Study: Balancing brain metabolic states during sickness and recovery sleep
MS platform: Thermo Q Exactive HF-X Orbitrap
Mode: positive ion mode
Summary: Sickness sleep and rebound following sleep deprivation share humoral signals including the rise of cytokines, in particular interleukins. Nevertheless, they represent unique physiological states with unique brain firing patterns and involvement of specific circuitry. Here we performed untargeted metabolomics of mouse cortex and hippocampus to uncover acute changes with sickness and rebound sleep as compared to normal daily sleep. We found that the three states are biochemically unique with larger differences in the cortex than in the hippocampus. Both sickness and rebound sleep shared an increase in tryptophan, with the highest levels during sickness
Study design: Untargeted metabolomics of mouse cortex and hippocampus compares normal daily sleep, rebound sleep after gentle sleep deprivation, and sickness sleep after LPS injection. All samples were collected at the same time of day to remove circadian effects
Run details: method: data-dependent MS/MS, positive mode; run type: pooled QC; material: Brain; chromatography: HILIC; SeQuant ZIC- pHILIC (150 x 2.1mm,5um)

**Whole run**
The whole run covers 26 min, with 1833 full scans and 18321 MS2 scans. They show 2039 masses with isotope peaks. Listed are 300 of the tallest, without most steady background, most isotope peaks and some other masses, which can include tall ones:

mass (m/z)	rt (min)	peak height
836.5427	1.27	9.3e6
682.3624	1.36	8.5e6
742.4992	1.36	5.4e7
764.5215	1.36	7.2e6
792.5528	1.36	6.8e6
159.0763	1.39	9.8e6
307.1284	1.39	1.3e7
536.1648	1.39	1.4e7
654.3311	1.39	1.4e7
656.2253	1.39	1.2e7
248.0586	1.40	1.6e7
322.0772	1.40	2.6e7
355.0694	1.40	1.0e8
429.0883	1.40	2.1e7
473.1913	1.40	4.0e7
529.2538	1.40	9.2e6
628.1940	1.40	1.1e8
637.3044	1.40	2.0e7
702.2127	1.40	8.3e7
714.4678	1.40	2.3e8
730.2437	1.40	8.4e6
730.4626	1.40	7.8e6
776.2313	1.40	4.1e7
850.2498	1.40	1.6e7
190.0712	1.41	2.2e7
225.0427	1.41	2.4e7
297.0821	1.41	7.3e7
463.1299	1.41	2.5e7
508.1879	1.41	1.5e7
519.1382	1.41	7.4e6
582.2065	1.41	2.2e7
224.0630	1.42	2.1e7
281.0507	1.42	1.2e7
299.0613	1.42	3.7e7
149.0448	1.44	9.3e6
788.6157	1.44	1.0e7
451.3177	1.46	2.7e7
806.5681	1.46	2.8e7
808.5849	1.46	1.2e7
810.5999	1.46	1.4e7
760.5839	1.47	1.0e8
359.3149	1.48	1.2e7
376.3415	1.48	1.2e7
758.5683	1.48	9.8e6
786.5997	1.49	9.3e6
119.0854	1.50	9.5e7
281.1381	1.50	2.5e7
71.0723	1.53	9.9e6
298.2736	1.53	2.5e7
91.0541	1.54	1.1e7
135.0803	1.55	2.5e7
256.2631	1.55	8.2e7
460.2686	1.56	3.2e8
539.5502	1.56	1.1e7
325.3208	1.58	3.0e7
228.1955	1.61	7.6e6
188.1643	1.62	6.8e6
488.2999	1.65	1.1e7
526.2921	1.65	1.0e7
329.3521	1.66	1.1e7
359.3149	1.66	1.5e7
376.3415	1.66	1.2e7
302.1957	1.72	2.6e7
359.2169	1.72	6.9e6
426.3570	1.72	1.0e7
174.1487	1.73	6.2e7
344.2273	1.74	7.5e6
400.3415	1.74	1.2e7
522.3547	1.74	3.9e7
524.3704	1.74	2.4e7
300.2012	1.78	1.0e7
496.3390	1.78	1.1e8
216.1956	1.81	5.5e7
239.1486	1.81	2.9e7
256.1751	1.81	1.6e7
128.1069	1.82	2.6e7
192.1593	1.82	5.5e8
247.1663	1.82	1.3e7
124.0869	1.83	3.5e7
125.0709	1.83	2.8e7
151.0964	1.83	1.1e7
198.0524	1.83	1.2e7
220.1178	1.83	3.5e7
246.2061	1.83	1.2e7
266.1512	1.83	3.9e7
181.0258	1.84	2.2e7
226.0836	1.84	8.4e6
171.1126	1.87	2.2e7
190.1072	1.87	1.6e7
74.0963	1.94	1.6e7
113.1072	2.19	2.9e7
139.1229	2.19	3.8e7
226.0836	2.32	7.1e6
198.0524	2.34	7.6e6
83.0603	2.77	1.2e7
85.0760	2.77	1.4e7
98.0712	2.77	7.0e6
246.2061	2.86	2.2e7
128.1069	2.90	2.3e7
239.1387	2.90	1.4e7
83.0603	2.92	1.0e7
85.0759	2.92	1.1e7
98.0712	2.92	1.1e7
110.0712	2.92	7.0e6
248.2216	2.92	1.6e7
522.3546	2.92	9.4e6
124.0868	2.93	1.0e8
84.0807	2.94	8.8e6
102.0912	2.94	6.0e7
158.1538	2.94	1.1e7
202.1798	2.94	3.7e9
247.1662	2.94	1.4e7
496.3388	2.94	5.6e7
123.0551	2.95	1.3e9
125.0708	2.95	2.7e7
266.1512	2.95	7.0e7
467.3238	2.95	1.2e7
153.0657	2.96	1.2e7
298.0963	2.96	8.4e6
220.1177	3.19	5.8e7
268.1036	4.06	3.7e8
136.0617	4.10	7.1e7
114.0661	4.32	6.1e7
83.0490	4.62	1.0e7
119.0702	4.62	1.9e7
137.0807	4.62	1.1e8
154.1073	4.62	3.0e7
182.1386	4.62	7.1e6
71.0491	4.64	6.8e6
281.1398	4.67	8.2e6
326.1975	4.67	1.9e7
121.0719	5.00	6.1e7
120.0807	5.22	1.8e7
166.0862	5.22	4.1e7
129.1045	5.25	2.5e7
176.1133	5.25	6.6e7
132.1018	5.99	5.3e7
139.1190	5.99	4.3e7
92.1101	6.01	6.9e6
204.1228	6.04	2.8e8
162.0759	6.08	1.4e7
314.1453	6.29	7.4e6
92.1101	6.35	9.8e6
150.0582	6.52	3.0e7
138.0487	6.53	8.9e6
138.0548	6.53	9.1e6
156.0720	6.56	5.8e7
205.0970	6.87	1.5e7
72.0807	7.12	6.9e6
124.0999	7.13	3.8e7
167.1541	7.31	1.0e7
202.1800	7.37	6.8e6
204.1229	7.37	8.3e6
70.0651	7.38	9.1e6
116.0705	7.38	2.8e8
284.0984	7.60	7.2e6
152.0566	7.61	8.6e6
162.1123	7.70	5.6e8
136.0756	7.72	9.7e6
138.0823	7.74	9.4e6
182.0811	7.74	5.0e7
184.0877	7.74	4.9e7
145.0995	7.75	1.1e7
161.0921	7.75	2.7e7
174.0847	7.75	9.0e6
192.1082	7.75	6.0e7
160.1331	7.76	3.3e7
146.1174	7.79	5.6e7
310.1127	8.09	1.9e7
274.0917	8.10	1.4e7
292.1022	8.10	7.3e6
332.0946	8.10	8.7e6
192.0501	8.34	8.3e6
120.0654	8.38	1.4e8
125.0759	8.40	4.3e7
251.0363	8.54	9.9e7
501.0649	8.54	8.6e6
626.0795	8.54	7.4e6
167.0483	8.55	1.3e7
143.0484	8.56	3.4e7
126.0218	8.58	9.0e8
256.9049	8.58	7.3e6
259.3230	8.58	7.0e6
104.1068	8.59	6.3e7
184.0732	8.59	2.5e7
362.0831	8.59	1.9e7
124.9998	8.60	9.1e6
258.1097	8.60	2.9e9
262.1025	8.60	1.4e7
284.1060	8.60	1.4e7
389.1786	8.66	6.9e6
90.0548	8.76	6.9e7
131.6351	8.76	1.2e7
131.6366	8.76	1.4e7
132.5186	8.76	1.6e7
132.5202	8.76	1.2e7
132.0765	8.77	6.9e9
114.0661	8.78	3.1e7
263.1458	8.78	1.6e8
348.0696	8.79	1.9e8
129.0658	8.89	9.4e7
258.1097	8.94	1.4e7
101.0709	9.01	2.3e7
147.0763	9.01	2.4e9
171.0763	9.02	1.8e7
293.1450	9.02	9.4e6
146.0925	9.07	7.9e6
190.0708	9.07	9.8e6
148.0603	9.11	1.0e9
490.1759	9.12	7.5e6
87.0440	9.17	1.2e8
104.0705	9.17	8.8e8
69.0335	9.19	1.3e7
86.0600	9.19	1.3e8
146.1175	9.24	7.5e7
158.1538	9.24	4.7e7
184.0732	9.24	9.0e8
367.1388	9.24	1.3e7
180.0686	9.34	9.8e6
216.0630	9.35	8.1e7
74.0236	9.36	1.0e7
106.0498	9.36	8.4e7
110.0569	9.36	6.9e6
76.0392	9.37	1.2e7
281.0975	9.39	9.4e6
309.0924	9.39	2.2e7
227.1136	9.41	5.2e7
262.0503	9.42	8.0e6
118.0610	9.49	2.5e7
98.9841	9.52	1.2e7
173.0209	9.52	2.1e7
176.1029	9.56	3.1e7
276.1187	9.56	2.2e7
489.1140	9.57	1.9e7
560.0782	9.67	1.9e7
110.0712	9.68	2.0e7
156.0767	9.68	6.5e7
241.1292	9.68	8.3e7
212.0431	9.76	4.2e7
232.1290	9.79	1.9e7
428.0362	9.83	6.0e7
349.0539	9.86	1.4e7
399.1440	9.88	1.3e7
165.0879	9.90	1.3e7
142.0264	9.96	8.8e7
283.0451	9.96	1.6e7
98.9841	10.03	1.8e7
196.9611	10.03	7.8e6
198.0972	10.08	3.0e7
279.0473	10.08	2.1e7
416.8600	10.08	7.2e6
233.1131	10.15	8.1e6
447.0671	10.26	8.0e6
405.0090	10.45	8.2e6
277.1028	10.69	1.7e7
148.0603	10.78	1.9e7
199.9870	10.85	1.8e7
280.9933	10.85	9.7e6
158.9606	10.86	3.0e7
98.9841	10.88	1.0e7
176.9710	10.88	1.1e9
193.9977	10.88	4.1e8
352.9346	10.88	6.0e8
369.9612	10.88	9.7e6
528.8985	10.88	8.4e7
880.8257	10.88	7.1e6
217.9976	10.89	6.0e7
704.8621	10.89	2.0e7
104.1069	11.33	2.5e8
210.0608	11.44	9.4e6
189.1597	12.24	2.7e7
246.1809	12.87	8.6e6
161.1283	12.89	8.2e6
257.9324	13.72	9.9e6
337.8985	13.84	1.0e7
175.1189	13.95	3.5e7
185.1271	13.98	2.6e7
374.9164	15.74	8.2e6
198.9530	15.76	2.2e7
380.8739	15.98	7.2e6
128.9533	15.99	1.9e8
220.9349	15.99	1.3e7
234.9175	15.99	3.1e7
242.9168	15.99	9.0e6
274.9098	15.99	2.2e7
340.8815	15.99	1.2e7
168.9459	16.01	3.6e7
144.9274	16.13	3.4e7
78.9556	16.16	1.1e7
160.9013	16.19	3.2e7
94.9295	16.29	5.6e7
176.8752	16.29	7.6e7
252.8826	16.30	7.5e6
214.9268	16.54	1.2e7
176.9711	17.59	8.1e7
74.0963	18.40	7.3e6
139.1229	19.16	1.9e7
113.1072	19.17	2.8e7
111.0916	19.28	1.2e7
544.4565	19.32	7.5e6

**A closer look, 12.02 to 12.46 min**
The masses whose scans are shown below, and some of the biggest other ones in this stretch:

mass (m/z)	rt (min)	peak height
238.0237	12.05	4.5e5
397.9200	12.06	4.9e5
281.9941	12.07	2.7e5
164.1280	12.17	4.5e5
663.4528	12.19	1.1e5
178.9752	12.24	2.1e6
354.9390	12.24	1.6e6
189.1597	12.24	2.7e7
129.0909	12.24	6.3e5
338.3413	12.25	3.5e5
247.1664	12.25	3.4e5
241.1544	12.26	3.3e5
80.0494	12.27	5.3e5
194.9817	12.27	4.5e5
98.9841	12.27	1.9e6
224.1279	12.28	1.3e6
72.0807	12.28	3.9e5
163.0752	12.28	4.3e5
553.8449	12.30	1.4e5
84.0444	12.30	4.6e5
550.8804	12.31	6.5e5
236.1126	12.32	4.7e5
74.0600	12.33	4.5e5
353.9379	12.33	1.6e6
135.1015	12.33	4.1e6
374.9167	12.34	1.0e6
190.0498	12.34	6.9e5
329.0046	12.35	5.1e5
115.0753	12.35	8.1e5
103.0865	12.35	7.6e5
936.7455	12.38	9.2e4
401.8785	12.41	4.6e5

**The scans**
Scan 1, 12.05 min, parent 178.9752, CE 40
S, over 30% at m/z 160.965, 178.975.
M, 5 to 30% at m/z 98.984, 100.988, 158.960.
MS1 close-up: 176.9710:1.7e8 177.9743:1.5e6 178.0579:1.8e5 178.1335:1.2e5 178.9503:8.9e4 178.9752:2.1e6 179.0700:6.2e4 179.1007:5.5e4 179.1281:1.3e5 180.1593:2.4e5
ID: Likely inorganic or metal-containing ion.

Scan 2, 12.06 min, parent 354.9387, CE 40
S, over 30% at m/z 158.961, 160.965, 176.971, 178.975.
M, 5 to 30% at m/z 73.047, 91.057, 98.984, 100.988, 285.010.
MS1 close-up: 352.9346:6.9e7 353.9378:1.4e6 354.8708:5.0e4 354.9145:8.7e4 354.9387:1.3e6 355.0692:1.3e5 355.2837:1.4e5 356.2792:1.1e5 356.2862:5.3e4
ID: Likely inorganic or metal-containing ion.

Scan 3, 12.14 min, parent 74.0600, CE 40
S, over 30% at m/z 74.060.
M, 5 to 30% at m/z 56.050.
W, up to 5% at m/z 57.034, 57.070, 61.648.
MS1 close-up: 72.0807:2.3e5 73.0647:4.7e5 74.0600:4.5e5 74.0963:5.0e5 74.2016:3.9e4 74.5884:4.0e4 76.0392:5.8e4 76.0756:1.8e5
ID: Likely formula C3H7NO ([M+H]+, ion C3H8NO+). The spectrum may be mixed.
Candidates for C3H7NO [M+H]+, with the chance of each:
Aminoacetone, CC(=O)CN 32%
something else 68%
Assigned peaks:
m/z 74.060 C3H8NO+ (precursor)
m/z 57.034 C3H5O+ (NH3 lost)
m/z 56.050 C3H6N+ (H2O lost)

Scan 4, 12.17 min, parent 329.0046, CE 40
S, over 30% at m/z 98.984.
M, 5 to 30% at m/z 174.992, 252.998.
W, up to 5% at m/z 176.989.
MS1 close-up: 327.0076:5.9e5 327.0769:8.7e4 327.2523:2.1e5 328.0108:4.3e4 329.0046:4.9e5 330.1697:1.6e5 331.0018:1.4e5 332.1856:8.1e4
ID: Composition C9H19Cl3O4P+; not identified further. Likely class: Organic phosphoric acids and derivatives. What was isolated is the M+2 isotope of that ion.

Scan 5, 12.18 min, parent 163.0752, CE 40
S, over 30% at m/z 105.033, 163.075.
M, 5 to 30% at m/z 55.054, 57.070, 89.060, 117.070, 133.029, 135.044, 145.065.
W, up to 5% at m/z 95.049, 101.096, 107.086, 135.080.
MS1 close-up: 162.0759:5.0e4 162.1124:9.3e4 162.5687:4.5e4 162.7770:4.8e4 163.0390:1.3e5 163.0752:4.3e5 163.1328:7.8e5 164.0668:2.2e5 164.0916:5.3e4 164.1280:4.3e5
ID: Composition C10H11O2+; not identified further.
Candidates for C10H10O2 [M+H]+, with the chance of each:
Benzoylacetone, CC(=O)CC(=O)c1ccccc1 28%
Allyl benzoate, C=CCOC(=O)c1ccccc1 10%
something else 62%
Assigned peaks:
m/z 163.075 C10H11O2+ (precursor)
m/z 145.065 C10H9O+ (H2O lost)
m/z 135.080 C9H11O+ (CO lost)
m/z 135.044 C8H7O2+ (C2H4 lost)
m/z 133.029 C8H5O2+ (C2H6 lost)
m/z 117.070 C9H9+ (CH2O2 lost)
m/z 107.086 C8H11+ (C2O2 lost)
m/z 105.033 C7H5O+ (C3H6O lost)
m/z 95.049 C6H7O+ (C4H4O lost)
m/z 55.054 C4H7+

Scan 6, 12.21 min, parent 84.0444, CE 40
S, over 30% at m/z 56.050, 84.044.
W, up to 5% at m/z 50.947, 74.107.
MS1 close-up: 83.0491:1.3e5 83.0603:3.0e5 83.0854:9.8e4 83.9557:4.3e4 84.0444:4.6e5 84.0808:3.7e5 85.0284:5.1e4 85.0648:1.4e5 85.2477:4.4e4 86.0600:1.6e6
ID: Composition C4H6NO+; not identified further. May be an in-source fragment.
Assigned peaks:
m/z 84.044 C4H6NO+ (precursor)
m/z 56.050 C3H6N+ (CO lost)

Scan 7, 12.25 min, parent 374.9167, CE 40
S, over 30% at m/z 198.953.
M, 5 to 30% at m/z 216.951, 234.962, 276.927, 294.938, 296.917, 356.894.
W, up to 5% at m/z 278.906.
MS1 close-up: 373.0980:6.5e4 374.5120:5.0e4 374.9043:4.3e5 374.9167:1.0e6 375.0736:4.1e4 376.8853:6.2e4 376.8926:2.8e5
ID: Likely inorganic or metal-containing ion.

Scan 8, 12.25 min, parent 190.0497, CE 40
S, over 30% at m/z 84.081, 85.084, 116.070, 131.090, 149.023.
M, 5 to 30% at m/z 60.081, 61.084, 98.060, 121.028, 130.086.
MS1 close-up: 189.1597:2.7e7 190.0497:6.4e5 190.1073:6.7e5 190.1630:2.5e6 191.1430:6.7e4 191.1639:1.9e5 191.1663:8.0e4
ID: Ion formula probably C10H8NO3+. This scan alone may not settle the call. Some main peaks are unassigned, so the spectrum may be mixed. The spectrum may be mixed.

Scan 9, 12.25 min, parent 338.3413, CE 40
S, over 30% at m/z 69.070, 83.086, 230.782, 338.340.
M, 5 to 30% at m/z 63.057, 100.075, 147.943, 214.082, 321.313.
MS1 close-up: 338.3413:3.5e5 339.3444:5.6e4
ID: Likely formula C22H43NO ([M+H]+, ion C22H44NO+).

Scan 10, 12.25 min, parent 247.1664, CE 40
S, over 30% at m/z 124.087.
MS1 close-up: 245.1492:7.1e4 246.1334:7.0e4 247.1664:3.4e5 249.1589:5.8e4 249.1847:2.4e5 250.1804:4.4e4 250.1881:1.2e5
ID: Possibly a dimer of the ion at 124.087. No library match. Candidate ion formulas, none certain: C12H19N6+ 0.52. Low-mass fragments fit 124.087 C6H10N3+.

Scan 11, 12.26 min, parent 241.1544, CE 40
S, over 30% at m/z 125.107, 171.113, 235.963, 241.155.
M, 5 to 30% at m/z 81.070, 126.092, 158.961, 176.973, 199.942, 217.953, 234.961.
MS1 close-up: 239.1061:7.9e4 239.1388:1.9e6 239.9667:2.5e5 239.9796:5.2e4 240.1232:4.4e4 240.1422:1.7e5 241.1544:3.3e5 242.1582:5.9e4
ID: Ion formula probably C12H21N2O3+.
Assigned peaks:
m/z 241.155 C12H21N2O3+ (precursor)
m/z 171.113 C8H15N2O2+ (C4H6O lost)
m/z 126.092 C7H12NO+
m/z 125.107 C7H13N2+
m/z 81.070 C6H9+

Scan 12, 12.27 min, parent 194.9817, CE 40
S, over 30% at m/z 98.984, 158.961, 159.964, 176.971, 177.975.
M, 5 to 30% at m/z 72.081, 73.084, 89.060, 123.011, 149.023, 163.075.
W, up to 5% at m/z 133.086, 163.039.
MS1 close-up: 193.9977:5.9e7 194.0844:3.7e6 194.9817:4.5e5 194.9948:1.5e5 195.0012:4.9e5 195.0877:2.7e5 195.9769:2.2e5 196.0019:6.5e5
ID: Composition CH9O7P2+; not identified further. Another ion of the same compound would help confirm this.
Assigned peaks:
m/z 176.971 CH7O6P2+ (H2O lost)
m/z 158.961 CH5O5P2+ (2 H2O lost)
m/z 98.984 H4O4P+ (CH5O3P lost)

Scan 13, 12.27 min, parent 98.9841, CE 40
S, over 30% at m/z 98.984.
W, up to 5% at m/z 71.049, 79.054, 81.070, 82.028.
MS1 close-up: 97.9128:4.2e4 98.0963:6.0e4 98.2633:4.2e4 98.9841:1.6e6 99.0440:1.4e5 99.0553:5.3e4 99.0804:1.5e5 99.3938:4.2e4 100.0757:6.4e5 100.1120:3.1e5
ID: Ion formula probably H4O4P+. May be an in-source fragment.

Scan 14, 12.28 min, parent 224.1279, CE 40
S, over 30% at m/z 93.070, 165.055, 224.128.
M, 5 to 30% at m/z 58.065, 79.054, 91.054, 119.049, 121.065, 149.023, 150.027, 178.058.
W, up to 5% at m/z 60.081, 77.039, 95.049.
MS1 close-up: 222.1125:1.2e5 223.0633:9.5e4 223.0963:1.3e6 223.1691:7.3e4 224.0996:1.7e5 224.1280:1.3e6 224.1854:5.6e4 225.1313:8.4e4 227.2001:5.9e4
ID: Composition C12H18NO3+; not identified further.
Candidates for C12H18NO3 [M]+, with the chance of each:
tyrosine betaine, C[N+](C)(C)C(Cc1ccc(O)cc1)C(=O)O 10%
C[N+](C)(C)CC(OC(=O)O)c1ccccc1 (in silico) 5%
something else 85%
Assigned peaks:
m/z 224.128 C12H18NO3+ (precursor)
m/z 165.055 C9H9O3+ (C3H9N lost)
m/z 121.065 C8H9O+
m/z 119.049 C8H7O+
m/z 95.049 C6H7O+
m/z 93.070 C7H9+
m/z 91.054 C7H7+
m/z 79.054 C6H7+
m/z 77.039 C6H5+
m/z 60.081 C3H10N+
m/z 58.065 C3H8N+

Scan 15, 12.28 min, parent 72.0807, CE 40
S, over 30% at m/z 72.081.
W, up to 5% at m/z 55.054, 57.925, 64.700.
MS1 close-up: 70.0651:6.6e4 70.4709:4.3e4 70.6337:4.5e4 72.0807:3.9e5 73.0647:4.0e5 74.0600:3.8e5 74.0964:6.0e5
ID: Composition C4H10N+; not identified further. This scan alone may not settle the call.
Assigned peaks:
m/z 72.081 C4H10N+ (precursor)
m/z 55.054 C4H7+ (NH3 lost)

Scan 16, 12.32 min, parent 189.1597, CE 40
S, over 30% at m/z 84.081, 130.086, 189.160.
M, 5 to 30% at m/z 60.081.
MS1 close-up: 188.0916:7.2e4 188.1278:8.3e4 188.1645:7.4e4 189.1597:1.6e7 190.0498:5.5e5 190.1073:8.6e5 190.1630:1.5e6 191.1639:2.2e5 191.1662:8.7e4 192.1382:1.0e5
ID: Composition C9H21N2O2+; not identified further.
Assigned peaks:
m/z 189.160 C9H21N2O2+ (precursor)
m/z 130.086 C6H12NO2+ (C3H9N lost)
m/z 84.081 C5H10N+
m/z 60.081 C3H10N+

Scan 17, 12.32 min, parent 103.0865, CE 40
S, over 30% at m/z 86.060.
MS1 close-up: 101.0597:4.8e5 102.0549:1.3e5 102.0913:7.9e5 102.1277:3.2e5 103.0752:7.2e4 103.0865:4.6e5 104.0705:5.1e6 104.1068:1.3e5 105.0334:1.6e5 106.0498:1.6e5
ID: Composition C4H11N2O+; not identified further. Another ion of the same compound would help confirm this.
Assigned peaks:
m/z 86.060 C4H8NO+ (NH3 lost)

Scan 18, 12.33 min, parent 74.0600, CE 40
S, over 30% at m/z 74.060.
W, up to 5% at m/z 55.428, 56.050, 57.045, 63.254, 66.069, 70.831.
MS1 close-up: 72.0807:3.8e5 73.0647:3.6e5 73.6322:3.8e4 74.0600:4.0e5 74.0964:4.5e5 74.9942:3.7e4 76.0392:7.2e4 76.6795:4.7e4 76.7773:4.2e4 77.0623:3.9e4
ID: Likely formula C3H7NO ([M+H]+, ion C3H8NO+). The spectrum may be mixed.

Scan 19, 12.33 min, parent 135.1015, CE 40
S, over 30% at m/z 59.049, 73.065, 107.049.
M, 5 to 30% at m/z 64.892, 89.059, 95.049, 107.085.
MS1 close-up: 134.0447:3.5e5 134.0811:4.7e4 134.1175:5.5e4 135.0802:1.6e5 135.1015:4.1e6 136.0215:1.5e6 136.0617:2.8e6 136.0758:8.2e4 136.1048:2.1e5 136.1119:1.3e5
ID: Tentatively 2-(2-Ethoxyethoxy)ethanol, CCOCCOCCO or a related isomer (C6H14O3, [M+H]+).
Candidates for C6H14O3 [M+H]+, with the chance of each:
2-(2-Ethoxyethoxy)ethanol, CCOCCOCCO 43%
something else 57%
Assigned peaks:
m/z 89.059 C4H9O2+ (C2H6O lost)
m/z 73.065 C4H9O+ (C2H6O2 lost)
m/z 59.049 C3H7O+ (C3H8O2 lost)

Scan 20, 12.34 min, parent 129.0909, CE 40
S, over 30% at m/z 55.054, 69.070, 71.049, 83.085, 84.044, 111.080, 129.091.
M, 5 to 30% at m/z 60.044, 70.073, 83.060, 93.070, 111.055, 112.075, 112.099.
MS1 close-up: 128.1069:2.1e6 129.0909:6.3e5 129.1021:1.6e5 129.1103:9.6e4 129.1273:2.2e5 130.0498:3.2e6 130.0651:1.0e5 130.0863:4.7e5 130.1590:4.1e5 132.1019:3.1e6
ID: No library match. No confident formula. Precursor loses H2O to 111.080, 2 H2O to 93.070, CH2O2 to 83.085, C2H4O2 to 69.070. Low-mass fragments fit 111.080 C7H11O+, 84.044 C4H6NO+, 83.085 C6H11+, 83.060 C4H7N2+, 71.049 C4H7O+, 69.070 C5H9+, 60.044 C2H6NO+, 55.054 C4H7+.

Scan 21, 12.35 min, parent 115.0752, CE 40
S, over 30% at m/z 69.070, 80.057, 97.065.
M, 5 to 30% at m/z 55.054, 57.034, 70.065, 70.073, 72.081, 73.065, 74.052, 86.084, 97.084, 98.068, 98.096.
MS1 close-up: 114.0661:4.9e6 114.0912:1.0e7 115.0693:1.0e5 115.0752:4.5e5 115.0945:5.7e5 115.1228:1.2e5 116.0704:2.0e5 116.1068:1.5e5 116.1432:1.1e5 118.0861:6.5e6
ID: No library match. No confident formula. Precursor loses H2O to 97.065, CH2O2 to 69.070. Low-mass fragments fit 97.065 C6H9O+, 73.065 C4H9O+, 70.065 C4H8N+, 69.070 C5H9+, 57.034 C3H5O+, 55.054 C4H7+. The spectrum may be mixed.

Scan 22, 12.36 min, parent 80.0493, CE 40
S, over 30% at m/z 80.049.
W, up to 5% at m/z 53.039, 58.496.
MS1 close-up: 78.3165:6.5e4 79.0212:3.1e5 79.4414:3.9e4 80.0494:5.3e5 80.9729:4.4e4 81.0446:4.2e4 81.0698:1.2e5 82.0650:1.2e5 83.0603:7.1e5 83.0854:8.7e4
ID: Composition C5H6N+; not identified further. This scan alone may not settle the call.

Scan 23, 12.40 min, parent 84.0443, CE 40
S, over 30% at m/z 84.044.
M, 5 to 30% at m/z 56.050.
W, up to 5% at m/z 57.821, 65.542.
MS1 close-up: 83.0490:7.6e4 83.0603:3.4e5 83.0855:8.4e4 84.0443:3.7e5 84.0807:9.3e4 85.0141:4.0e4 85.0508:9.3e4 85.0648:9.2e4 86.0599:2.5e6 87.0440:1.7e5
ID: Likely formula C4H5NO ([M+H]+, ion C4H6NO+). This scan alone may not settle the call.
Assigned peaks:
m/z 84.044 C4H6NO+ (precursor)
m/z 56.050 C3H6N+ (CO lost)

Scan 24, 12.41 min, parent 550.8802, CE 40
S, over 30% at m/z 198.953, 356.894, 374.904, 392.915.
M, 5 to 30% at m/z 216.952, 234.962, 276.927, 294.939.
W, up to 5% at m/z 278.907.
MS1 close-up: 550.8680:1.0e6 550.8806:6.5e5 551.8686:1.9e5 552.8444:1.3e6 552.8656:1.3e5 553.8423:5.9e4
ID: Likely inorganic or metal-containing ion. The spectrum may be mixed.

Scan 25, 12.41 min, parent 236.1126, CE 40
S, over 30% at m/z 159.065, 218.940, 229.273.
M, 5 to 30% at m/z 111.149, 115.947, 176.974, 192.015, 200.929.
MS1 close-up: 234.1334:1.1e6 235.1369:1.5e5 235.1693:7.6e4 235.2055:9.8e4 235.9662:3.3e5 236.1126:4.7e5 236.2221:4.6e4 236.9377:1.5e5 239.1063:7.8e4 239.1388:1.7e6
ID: Composition C9H18NO6+; not identified further. Some main peaks are unassigned, so the spectrum may be mixed.

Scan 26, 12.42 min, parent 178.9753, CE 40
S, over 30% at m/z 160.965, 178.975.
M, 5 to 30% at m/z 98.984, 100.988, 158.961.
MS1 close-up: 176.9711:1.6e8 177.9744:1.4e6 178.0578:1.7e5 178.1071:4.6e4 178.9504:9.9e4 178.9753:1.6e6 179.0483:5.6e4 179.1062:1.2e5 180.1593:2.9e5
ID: Likely inorganic or metal-containing ion.

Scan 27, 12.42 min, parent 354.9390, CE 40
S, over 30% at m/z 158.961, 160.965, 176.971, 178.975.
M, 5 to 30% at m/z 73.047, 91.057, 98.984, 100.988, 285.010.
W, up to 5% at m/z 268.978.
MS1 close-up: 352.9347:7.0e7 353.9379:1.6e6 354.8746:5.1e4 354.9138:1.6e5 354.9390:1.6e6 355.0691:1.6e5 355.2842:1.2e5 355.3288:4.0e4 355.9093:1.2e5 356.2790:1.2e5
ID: Likely inorganic or metal-containing ion.

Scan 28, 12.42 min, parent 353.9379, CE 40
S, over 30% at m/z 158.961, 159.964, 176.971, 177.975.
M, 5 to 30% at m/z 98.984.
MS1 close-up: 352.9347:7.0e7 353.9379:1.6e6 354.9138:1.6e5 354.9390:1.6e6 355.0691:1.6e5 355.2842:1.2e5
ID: Likely inorganic or metal-containing ion.

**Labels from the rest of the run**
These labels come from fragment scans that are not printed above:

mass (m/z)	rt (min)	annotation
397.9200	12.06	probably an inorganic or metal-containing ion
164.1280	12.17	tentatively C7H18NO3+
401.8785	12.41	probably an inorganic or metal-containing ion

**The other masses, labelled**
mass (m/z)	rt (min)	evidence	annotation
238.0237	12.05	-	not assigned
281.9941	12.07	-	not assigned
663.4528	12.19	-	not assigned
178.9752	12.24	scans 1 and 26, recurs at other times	probably an inorganic or metal-containing ion (perhaps background, or a peak's tail)
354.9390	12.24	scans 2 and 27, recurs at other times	probably an inorganic or metal-containing ion (perhaps background, or a peak's tail)
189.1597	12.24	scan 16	C9H21N2O2+
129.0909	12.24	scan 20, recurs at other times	not assigned (perhaps background, or a peak's tail)
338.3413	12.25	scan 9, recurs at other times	probably C22H43NO [M+H]+ (perhaps background, or a peak's tail)
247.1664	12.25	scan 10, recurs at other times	not assigned (perhaps background, or a peak's tail)
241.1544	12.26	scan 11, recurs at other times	tentatively C12H21N2O3+ (perhaps background, or a peak's tail)
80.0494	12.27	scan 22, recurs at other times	probably C5H6N+ (perhaps background, or a peak's tail)
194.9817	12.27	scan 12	probably CH9O7P2+
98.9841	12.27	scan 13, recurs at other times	tentatively H4O4P+ (perhaps background, or a peak's tail)
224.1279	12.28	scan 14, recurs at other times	C12H18NO3+ (perhaps background, or a peak's tail)
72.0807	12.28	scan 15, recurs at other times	probably C4H10N+ (perhaps background, or a peak's tail)
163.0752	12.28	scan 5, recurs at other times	C10H11O2+ (perhaps background, or a peak's tail)
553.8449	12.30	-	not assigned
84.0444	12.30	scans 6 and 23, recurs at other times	probably C4H5NO [M+H]+ (perhaps background, or a peak's tail)
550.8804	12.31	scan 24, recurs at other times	probably an inorganic or metal-containing ion (perhaps background, or a peak's tail)
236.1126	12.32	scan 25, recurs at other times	probably C9H18NO6+ (the spectrum may be mixed) (perhaps background, or a peak's tail)
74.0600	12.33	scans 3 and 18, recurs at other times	probably C3H7NO [M+H]+ (the spectrum may be mixed) (perhaps background, or a peak's tail)
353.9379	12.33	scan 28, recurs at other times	probably an inorganic or metal-containing ion (perhaps background, or a peak's tail)
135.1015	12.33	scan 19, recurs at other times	tentatively 2-(2-Ethoxyethoxy)ethanol or an isomer, C6H14O3 [M+H]+, usually a lab contaminant (perhaps background, or a peak's tail)
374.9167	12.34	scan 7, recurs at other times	probably an inorganic or metal-containing ion (perhaps background, or a peak's tail)
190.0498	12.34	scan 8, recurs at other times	tentatively C10H8NO3+ (the spectrum may be mixed) (perhaps background, or a peak's tail)
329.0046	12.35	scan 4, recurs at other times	perhaps an isotope peak of C9H19Cl3O4P+ (perhaps background, or a peak's tail)
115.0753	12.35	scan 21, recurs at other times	not assigned (perhaps background, or a peak's tail)
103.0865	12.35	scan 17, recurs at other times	probably C4H11N2O+ (perhaps background, or a peak's tail)
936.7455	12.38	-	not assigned